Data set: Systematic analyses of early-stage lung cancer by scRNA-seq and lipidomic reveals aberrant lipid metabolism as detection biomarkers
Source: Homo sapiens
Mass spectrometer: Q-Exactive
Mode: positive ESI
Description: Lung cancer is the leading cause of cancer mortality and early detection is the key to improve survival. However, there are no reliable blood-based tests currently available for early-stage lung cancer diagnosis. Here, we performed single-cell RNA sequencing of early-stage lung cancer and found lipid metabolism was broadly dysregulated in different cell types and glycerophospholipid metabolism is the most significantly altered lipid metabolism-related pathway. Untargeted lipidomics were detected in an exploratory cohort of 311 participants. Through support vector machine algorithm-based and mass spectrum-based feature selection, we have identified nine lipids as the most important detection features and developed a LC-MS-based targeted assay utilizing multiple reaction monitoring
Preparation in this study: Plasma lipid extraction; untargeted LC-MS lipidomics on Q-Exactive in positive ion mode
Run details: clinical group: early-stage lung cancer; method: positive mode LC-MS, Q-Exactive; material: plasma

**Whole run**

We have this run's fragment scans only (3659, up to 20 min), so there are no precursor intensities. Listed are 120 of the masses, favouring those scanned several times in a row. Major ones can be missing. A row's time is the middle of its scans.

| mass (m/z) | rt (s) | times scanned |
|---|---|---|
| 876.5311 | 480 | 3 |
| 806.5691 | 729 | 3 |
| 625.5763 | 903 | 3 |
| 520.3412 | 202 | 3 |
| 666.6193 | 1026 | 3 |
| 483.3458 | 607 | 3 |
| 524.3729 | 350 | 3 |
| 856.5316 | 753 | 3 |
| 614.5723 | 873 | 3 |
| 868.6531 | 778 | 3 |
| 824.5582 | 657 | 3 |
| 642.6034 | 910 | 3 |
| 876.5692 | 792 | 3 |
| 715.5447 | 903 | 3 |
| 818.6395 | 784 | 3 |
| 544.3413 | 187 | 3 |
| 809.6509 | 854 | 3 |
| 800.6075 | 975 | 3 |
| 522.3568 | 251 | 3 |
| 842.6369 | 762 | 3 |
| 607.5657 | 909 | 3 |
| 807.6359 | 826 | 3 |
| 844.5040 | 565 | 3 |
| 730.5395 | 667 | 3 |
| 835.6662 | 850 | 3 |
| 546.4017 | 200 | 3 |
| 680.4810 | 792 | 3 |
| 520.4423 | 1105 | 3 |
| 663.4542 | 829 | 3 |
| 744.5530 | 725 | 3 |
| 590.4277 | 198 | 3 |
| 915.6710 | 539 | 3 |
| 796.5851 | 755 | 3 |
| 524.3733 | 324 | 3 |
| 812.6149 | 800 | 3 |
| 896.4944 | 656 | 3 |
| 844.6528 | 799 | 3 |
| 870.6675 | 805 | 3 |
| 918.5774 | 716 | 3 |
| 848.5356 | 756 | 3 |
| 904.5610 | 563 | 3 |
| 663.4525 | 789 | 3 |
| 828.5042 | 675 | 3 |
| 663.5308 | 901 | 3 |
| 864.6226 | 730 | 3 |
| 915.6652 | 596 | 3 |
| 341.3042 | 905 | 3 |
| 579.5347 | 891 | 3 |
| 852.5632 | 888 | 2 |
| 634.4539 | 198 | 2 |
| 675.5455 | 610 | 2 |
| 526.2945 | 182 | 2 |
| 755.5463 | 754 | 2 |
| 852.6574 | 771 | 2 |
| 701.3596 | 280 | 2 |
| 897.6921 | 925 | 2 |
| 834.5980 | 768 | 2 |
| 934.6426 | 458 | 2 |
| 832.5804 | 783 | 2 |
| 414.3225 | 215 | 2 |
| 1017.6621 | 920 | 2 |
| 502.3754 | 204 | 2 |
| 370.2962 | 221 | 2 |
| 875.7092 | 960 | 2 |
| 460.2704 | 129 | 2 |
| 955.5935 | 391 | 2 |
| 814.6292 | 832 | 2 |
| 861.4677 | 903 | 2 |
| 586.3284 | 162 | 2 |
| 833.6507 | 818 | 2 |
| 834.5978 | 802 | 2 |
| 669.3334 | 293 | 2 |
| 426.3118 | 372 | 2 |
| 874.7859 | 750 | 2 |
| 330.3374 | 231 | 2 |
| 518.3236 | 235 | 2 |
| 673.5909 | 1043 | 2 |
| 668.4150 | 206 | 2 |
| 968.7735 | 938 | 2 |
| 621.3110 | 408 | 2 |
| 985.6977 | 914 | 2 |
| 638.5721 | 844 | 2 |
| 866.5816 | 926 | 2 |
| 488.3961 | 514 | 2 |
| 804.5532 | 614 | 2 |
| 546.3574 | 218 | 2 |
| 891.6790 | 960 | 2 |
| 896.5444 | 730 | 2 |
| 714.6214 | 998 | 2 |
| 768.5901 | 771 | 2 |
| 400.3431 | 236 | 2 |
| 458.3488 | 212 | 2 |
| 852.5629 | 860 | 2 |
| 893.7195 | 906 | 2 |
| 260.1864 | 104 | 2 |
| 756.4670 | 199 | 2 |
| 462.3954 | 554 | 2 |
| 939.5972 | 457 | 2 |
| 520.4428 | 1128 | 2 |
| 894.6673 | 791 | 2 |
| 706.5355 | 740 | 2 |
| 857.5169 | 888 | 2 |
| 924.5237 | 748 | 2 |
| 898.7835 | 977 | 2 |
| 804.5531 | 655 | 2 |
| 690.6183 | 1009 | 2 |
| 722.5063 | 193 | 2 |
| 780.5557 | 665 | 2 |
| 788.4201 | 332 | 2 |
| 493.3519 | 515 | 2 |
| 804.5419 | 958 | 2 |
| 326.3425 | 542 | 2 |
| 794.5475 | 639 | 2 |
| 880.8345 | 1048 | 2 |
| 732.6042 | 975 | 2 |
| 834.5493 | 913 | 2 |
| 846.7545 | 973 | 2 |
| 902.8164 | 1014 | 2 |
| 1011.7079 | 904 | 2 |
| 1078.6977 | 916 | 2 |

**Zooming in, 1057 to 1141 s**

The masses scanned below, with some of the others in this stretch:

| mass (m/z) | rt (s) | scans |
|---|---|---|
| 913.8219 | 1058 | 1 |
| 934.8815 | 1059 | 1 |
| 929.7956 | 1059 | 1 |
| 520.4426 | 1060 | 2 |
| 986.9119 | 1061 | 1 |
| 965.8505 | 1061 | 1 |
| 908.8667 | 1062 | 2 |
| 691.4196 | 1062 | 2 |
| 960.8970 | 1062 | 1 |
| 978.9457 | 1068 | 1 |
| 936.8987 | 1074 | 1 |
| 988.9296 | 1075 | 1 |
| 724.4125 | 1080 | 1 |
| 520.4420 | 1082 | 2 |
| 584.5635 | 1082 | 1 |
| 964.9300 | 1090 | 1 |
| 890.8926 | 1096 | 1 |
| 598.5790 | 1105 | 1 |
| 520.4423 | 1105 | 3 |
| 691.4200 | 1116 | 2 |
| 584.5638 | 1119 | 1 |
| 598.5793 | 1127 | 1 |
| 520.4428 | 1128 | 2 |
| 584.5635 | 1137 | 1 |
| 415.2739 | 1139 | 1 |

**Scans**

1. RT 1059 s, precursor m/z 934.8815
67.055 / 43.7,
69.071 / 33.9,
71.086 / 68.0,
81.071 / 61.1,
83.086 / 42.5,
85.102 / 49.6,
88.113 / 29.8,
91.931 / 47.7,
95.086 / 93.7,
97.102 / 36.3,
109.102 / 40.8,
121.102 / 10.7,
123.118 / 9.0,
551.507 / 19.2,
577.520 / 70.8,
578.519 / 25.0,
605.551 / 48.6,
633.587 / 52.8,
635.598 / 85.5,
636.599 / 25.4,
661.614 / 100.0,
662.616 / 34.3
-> The ion is C59H116NO6+. (p = 0.99). Likely class: Glycerolipids.
Annotated peaks: 67.055 C5H7+; 69.071 C5H9+; 71.086 C5H11+; 81.071 C6H9+; 83.086 C6H11+; 85.102 C6H13+; 95.086 C7H11+; 97.102 C7H13+; 109.102 C8H13+; 121.102 C9H13+; 123.118 C9H15+; 551.507 C35H67O4+; 577.520 C37H69O4+; 578.519 C36H68NO4+; 605.551 C39H73O4+; 633.587 C41H77O4+; 635.598 C41H79O4+; 661.614 C43H81O4+

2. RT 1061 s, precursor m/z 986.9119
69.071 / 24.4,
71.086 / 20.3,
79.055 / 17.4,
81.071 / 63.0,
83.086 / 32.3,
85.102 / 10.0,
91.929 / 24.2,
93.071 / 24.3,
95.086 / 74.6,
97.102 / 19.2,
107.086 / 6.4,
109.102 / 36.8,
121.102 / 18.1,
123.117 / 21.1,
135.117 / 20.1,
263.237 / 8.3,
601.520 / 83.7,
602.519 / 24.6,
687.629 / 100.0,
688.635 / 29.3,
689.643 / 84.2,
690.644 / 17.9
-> The ion is C63H120NO6+. (p = 1.00). Likely class: Glycerolipids.
Annotated peaks: 69.071 C5H9+; 71.086 C5H11+; 79.055 C6H7+; 81.071 C6H9+; 83.086 C6H11+; 85.102 C6H13+; 93.071 C7H9+; 95.086 C7H11+; 97.102 C7H13+; 107.086 C8H11+; 109.102 C8H13+; 121.102 C9H13+; 123.117 C9H15+; 135.117 C10H15+; 263.237 C18H31O+; 601.520 C39H69O4+; 602.519 C38H68NO4+; 687.629 C45H83O4+; 689.643 C45H85O4+

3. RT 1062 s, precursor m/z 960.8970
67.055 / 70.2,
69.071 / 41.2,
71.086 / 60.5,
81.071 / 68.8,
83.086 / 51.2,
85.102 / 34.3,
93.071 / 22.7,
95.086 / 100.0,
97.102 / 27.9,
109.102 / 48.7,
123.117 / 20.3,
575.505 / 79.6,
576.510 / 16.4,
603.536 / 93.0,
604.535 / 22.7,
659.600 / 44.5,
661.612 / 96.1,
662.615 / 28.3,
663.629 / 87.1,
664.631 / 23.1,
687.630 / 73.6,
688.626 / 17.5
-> The ion is C61H118NO6+. (p = 0.99). Likely class: Glycerolipids.
Annotated peaks: 67.055 C5H7+; 69.071 C5H9+; 71.086 C5H11+; 81.071 C6H9+; 83.086 C6H11+; 85.102 C6H13+; 93.071 C7H9+; 95.086 C7H11+; 97.102 C7H13+; 109.102 C8H13+; 123.117 C9H15+; 575.505 C37H67O4+; 603.536 C39H71O4+; 604.535 C38H70NO4+; 659.600 C43H79O4+; 661.612 C43H81O4+; 663.629 C43H83O4+; 687.630 C45H83O4+; 688.626 C44H82NO4+

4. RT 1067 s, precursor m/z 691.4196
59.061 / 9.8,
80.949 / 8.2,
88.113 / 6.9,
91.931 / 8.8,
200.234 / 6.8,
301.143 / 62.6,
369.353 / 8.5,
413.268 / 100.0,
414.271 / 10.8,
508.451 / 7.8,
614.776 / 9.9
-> Ion C40H60NaO8+, likely [M+Na]+ of C40H60O8; structure open. This scan alone may not settle the call. (p = 0.72).
Possible structures for C40H60O8 [M+Na]+ (probability): CCC(C)C(=O)c1c(O)c(CC=C(C)C)c(O)c(C(CCCCC(C)C)c2c(O)c(CC=C(C)C)c(O)c(C(O)C(C)CC)c2O)c1O (in silico), p=13%; other, p=87%
Annotated peaks: 413.268 C24H38NaO4+

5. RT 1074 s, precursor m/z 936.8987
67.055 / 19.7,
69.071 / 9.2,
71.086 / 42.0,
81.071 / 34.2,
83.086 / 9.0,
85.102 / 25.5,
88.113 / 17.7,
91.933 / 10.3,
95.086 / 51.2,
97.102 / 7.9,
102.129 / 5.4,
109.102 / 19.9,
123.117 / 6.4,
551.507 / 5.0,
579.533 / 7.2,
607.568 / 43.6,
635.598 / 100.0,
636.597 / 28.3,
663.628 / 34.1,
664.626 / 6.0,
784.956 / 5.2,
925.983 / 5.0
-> The ion is C59H118NO6+. (p = 0.98). Likely class: Glycerolipids.
Annotated peaks: 67.055 C5H7+; 69.071 C5H9+; 71.086 C5H11+; 81.071 C6H9+; 83.086 C6H11+; 85.102 C6H13+; 95.086 C7H11+; 97.102 C7H13+; 109.102 C8H13+; 123.117 C9H15+; 551.507 C35H67O4+; 607.568 C39H75O4+; 635.598 C41H79O4+; 636.597 C40H78NO4+; 663.628 C43H83O4+; 664.626 C42H82NO4+

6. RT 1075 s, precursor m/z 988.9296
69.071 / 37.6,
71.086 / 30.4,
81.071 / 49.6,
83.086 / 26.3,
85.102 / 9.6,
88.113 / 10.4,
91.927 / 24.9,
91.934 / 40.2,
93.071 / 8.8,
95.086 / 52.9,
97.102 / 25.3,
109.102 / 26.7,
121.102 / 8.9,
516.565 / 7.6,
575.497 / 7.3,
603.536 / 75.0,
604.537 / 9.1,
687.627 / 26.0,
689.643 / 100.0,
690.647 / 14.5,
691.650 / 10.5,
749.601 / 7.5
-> The ion is C63H122NO6+. (p = 1.00). Likely class: Glycerolipids.
Annotated peaks: 69.071 C5H9+; 71.086 C5H11+; 81.071 C6H9+; 83.086 C6H11+; 85.102 C6H13+; 93.071 C7H9+; 95.086 C7H11+; 97.102 C7H13+; 109.102 C8H13+; 121.102 C9H13+; 603.536 C39H71O4+; 687.627 C45H83O4+; 689.643 C45H85O4+

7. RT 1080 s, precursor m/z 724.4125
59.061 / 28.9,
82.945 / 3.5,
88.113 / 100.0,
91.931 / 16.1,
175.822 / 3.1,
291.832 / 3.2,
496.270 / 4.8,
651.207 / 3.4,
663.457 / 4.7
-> Low-mass fragments fit 88.113 C5H14N+, 59.061 C2H7N2+. No formula scored well. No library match.

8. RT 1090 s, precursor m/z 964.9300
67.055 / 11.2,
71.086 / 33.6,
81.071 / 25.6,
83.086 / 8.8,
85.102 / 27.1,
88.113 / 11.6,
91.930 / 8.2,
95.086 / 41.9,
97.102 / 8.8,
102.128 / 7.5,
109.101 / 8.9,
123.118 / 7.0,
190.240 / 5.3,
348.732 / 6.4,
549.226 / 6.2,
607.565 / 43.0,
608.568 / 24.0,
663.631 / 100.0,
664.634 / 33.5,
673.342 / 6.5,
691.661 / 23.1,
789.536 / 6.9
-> The ion is C61H122NO6+. (p = 0.99). Likely class: Glycerolipids.
Annotated peaks: 67.055 C5H7+; 71.086 C5H11+; 81.071 C6H9+; 83.086 C6H11+; 85.102 C6H13+; 95.086 C7H11+; 97.102 C7H13+; 109.101 C8H13+; 123.118 C9H15+; 607.565 C39H75O4+; 608.568 C38H74NO4+; 663.631 C43H83O4+; 691.661 C45H87O4+

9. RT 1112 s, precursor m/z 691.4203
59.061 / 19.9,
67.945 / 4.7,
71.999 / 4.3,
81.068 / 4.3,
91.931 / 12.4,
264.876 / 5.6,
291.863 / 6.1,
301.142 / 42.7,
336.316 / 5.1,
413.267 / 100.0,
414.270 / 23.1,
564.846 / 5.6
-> Ion C40H60NaO8+, likely [M+Na]+ of C40H60O8; structure open. This scan alone may not settle the call. (p = 0.74).
Possible structures for C40H60O8 [M+Na]+ (probability): CCC(C)C(=O)c1c(O)c(CC=C(C)C)c(O)c(C(CCCCC(C)C)c2c(O)c(CC=C(C)C)c(O)c(C(O)C(C)CC)c2O)c1O (in silico), p=13%; other, p=87%
Annotated peaks: 301.142 C16H22NaO4+; 413.267 C24H38NaO4+

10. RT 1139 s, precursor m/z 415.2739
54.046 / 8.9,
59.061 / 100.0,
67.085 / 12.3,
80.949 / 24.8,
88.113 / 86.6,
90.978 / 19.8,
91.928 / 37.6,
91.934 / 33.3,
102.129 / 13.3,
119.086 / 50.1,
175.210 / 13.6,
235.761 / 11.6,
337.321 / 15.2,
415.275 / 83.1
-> Low-mass fragments fit 119.086 C9H11+, 102.129 C6H16N+, 88.113 C5H14N+, 59.061 C2H7N2+. Candidate ion formulas, none certain: C28H35N2O+ 0.39. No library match.

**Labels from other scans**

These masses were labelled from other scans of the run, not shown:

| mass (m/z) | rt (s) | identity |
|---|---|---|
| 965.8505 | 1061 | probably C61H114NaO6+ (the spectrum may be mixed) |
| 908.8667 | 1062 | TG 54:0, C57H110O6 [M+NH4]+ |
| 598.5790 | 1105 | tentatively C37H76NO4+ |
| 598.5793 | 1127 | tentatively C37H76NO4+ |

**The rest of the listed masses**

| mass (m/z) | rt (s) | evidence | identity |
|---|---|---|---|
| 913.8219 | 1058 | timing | probably [M+Na]+ of the molecule that gives 908.8667 (TG 54:0) |
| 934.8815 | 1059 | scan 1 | C59H116NO6+ |
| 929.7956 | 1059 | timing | probably [M+K]+ of the molecule that gives 908.8667 (TG 54:0) |
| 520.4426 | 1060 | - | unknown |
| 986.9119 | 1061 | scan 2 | C63H120NO6+ |
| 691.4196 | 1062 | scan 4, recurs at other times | probably C40H60O8 [M+Na]+ (perhaps background, or a peak's tail) |
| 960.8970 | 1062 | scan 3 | C61H118NO6+ |
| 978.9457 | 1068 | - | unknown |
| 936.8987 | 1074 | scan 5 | C59H118NO6+ |
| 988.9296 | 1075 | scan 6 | C63H122NO6+ |
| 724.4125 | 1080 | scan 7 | unknown |
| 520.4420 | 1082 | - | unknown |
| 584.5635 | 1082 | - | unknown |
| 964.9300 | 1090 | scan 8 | C61H122NO6+ |
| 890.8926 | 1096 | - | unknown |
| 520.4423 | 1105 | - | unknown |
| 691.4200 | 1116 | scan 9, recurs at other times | probably C40H60O8 [M+Na]+ (perhaps background, or a peak's tail) |
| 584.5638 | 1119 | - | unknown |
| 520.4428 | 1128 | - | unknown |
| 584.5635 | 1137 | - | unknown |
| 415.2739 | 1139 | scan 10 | unknown |

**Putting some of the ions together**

- At 1062 s, 3 masses probably come from one molecule, TG 54:0 (C57H110O6): 908.8667 [M+NH4]+, 913.8219 [M+Na]+ and 929.7956 [M+K]+.